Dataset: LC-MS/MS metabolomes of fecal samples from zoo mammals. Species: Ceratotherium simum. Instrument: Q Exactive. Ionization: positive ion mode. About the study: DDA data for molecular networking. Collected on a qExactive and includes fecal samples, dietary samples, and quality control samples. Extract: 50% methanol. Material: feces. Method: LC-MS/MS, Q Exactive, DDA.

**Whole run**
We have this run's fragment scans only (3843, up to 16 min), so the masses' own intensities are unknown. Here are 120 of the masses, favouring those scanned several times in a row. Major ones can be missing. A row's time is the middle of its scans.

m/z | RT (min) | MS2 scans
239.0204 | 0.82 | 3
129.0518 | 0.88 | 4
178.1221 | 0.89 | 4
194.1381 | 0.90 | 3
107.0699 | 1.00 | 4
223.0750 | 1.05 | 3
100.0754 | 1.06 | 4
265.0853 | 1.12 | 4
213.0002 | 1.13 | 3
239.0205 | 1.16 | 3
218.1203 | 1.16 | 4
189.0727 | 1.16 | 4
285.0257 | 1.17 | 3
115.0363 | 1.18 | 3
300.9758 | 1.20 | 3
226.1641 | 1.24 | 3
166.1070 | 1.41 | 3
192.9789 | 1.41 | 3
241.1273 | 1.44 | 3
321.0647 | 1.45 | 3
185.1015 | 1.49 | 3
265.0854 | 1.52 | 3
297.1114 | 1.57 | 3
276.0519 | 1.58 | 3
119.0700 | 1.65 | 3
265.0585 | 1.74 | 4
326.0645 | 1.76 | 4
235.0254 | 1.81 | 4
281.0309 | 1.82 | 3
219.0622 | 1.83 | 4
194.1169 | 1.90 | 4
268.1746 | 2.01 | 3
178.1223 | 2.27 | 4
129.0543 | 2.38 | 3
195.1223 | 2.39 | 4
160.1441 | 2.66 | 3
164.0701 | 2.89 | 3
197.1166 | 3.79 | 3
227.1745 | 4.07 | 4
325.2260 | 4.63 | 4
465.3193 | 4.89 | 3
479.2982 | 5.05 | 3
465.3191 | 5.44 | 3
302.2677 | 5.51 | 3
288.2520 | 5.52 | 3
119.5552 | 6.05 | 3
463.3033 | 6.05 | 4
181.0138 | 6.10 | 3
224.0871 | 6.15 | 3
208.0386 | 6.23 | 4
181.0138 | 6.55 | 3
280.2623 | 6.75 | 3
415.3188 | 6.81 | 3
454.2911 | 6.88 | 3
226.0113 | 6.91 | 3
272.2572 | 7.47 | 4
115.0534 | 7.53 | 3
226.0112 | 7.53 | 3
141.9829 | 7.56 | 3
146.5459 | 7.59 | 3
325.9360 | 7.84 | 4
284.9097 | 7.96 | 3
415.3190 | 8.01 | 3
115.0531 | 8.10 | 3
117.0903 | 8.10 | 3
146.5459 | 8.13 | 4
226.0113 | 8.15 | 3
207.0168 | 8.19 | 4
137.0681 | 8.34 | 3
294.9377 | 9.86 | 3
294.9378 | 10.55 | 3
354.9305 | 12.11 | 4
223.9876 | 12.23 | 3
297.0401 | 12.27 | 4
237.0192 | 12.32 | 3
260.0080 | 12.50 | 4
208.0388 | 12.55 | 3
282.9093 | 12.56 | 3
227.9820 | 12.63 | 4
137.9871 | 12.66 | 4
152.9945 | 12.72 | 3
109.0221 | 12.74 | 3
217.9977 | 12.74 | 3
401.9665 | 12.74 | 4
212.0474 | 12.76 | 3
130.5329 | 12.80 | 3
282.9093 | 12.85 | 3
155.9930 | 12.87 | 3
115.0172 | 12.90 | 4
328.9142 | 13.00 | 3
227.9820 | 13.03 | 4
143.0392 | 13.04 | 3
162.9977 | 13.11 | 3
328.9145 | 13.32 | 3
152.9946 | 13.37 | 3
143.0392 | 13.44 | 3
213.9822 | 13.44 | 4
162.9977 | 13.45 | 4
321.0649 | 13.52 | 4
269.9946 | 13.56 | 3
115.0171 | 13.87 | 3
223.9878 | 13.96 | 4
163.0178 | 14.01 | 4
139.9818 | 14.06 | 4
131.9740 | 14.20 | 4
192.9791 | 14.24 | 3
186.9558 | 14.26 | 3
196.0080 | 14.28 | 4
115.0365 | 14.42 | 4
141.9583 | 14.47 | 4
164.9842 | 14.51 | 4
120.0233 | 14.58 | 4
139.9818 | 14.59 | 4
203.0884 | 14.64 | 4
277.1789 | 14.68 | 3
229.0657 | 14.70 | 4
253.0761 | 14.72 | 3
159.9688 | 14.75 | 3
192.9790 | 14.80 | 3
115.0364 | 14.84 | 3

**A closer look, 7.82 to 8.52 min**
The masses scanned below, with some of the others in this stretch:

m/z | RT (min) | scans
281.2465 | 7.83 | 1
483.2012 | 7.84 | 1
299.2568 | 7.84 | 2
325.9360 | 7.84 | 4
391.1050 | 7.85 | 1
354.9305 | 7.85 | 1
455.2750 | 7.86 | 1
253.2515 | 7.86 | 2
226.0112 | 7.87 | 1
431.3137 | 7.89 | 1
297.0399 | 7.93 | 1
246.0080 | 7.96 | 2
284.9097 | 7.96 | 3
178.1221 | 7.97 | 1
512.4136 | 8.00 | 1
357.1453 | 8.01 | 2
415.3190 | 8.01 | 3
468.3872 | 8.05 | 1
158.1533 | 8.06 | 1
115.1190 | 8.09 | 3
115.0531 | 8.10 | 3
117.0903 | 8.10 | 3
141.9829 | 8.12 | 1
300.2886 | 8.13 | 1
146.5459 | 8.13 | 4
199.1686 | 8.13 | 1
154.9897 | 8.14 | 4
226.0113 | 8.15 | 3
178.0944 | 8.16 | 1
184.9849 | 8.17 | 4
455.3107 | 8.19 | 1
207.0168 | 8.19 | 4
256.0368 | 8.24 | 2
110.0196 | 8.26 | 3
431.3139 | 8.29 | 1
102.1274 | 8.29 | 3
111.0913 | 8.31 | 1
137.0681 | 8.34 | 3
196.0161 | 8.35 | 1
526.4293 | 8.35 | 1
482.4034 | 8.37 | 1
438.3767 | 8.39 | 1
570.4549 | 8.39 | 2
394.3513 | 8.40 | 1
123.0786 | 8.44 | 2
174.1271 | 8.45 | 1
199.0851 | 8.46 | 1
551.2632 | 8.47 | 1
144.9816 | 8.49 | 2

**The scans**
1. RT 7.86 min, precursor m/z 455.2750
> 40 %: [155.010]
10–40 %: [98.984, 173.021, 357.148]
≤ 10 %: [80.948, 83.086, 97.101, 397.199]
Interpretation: Likely formula C21H43O8P ([M+H]+, ion C21H44O8P+). Likely class: Glycerophospholipids.
Fragment ions: 83.086 C6H11+; 97.101 C7H13+; 98.984 H4O4P+; 155.010 C3H8O5P+; 173.021 C3H10O6P+; 397.199 C17H34O8P+ (loss of C4H10)

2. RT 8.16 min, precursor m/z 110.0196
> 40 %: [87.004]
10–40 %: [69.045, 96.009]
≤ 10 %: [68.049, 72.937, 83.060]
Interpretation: Likely inorganic or metal-containing ion. This scan alone may not settle the call.

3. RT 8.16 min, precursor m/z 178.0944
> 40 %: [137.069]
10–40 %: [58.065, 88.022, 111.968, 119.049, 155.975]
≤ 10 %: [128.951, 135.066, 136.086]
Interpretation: Low-mass fragments fit 136.086 C7H10N3+, 58.065 C3H8N+.

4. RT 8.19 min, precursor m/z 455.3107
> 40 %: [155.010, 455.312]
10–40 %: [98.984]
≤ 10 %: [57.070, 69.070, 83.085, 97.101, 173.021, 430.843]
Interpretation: Likely formula C27H44O4 ([M+Na]+, ion C27H44NaO4+). This ion alone may not settle the call.
Fragment ions: 69.070 C5H9+; 97.101 C7H13+; 173.021 C8H6NaO3+; 455.312 C27H44NaO4+ (precursor)

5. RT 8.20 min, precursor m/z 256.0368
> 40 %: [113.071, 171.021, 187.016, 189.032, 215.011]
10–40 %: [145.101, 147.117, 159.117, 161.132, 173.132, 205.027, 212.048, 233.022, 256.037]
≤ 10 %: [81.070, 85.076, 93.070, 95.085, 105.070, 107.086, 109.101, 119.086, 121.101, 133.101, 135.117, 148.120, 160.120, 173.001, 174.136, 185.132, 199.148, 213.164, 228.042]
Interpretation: Precursor loses CO2 to 212.048. Low-mass fragments fit 119.086 C9H11+, 113.071 C5H9N2O+, 107.086 C8H11+, 81.070 C6H9+.

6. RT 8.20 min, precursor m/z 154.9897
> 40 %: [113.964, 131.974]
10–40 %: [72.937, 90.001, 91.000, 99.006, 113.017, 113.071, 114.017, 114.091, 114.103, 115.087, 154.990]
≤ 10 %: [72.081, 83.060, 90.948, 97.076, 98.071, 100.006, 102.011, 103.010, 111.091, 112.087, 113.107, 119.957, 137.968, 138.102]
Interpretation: Probably not a sample metabolite as such: iron adduct ion, FeC4H7N2O+.

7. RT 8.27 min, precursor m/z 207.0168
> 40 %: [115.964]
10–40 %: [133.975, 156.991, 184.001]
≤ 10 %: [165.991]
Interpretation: Likely inorganic or metal-containing ion.

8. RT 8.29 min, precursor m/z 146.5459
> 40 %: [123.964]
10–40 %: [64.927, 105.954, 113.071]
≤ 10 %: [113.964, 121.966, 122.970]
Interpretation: Likely inorganic or metal-containing ion.

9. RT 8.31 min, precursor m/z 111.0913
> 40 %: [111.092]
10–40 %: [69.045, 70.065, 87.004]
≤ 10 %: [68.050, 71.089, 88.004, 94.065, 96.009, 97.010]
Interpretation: Composition C6H11N2+; not identified further. This ion alone may not settle the call.

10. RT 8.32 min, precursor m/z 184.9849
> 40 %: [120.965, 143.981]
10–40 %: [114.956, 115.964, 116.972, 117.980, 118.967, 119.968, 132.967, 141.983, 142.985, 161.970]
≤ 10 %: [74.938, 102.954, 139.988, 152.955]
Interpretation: Likely inorganic or metal-containing ion.

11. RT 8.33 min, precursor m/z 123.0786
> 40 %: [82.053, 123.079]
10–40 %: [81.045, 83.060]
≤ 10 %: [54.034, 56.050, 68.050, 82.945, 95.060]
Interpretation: Low-mass fragments fit 95.060 C5H7N2+, 83.060 C4H7N2+, 81.045 C4H5N2+, 56.050 C3H6N+, 54.034 C3H4N+.

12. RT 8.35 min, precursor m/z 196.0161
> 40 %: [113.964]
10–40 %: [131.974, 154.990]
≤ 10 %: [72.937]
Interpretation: Likely inorganic or metal-containing ion.

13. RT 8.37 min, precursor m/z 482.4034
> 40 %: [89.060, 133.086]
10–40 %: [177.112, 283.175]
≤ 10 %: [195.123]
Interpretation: Likely formula C25H52O7 ([M+NH4]+, ion C25H56NO7+). Likely class: Organooxygen compounds.
Possible structures for C25H52O7 [M+NH4]+ (probability): CCCCCCCCCCCCCOCCOCCOCCOCCOCCOCCO 0.28; CCCCCCCCCCCC(C)OCCOCCOCCOCCOCCOCCO (in silico) 0.06; other 0.66
Fragment ions: 195.123 C8H19O5+; 283.175 C12H27O7+

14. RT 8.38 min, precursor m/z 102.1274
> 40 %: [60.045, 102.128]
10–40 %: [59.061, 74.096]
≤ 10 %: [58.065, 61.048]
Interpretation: Composition C6H16N+; not identified further. May be an in-source fragment.

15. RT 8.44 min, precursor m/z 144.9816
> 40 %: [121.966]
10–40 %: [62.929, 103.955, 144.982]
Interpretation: Likely inorganic or metal-containing ion.

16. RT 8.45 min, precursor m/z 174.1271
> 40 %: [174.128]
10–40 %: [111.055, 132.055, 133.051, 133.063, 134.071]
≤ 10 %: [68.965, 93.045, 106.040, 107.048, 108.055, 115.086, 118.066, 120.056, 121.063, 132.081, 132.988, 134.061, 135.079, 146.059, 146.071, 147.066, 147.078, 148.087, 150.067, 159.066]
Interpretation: Tentative composition C12H16N+. This spectrum alone may not be enough to confirm it.

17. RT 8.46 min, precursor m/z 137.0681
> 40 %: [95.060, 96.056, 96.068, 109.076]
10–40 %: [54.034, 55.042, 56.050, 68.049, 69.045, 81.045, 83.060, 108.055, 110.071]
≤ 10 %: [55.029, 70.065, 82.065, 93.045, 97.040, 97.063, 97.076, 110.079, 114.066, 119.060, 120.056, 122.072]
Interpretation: Tentatively 1,3-Dimethyl-2-imidazolidinone, CN1CCN(C)C1=O (C5H10N2O, [M+Na]+). This ion alone may not settle the call.
Fragment ions: 54.034 C3H4N+ (loss of C2H6NNaO); 55.029 C2H3N2+ (loss of C3H7NaO); 56.050 C3H6N+ (loss of C2H4NNaO); 68.049 C4H6N+ (loss of CH4NNaO); 69.045 C3H5N2+ (loss of C2H5NaO); 81.045 C4H5N2+; 82.065 C5H8N+ (loss of H2NNaO); 83.060 C4H7N2+ (loss of CH3NaO); 95.060 C5H7N2+; 97.076 C5H9N2+ (loss of HNaO)

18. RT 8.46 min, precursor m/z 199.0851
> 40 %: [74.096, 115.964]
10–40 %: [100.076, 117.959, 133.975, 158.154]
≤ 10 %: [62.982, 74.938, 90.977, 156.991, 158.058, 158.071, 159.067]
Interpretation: Low-mass fragments fit 74.096 C4H12N+.

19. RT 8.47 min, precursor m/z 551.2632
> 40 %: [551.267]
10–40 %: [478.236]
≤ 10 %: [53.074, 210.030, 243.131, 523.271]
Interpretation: Tentative composition C33H35N4O4+.
Fragment ions: 478.236 C32H32NO3+ (loss of CH3N3O); 523.271 C32H35N4O3+ (loss of CO); 551.267 C33H35N4O4+ (precursor)

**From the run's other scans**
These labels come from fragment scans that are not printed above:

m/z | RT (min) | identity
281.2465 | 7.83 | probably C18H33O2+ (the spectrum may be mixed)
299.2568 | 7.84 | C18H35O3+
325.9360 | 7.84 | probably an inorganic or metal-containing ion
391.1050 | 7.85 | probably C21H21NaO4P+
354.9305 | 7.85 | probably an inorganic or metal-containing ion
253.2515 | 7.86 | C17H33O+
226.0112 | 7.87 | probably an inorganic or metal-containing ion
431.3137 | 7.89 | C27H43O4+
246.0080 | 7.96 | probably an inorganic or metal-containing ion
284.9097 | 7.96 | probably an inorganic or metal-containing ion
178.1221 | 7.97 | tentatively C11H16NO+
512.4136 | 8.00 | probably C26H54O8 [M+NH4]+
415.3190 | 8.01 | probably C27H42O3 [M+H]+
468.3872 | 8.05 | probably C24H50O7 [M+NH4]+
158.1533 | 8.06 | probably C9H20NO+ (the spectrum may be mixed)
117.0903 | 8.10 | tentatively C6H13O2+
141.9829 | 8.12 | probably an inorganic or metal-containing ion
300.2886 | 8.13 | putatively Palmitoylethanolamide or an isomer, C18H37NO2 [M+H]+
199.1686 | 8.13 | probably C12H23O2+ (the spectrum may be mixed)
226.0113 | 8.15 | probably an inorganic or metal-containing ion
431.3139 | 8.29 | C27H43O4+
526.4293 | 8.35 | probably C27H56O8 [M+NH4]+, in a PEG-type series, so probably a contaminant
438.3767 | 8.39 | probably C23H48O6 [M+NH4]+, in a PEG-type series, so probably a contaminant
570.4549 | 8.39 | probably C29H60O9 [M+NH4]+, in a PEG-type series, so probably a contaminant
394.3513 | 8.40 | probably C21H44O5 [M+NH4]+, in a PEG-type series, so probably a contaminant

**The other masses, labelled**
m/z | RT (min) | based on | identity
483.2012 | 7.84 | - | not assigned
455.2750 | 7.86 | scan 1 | probably C21H43O8P [M+H]+
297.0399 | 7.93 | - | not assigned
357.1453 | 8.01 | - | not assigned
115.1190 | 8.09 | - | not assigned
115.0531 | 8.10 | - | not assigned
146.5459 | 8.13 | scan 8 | probably an inorganic or metal-containing ion
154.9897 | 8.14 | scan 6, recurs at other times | probably an iron adduct ion (perhaps background, or a peak's tail)
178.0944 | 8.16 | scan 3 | not assigned
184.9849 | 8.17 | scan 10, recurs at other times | probably an inorganic or metal-containing ion (perhaps background, or a peak's tail)
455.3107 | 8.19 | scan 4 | probably C27H44O4 [M+Na]+
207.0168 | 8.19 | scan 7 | probably an inorganic or metal-containing ion
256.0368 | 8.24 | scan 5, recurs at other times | not assigned (perhaps background, or a peak's tail)
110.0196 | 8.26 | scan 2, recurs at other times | probably an inorganic or metal-containing ion (perhaps background, or a peak's tail)
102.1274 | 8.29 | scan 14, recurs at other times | probably C6H16N+ (perhaps background, or a peak's tail)
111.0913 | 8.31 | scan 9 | probably C6H11N2+
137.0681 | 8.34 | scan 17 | tentatively 1,3-Dimethyl-2-imidazolidinone, C5H10N2O [M+Na]+
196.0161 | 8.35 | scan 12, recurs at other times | probably an inorganic or metal-containing ion (perhaps background, or a peak's tail)
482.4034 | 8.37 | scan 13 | probably C25H52O7 [M+NH4]+, in a PEG-type series, so probably a contaminant
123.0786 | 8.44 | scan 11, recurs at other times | not assigned (perhaps background, or a peak's tail)
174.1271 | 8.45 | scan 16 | tentatively C12H16N+
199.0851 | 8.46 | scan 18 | not assigned
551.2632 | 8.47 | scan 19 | tentatively C33H35N4O4+
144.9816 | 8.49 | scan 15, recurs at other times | probably an inorganic or metal-containing ion (perhaps background, or a peak's tail)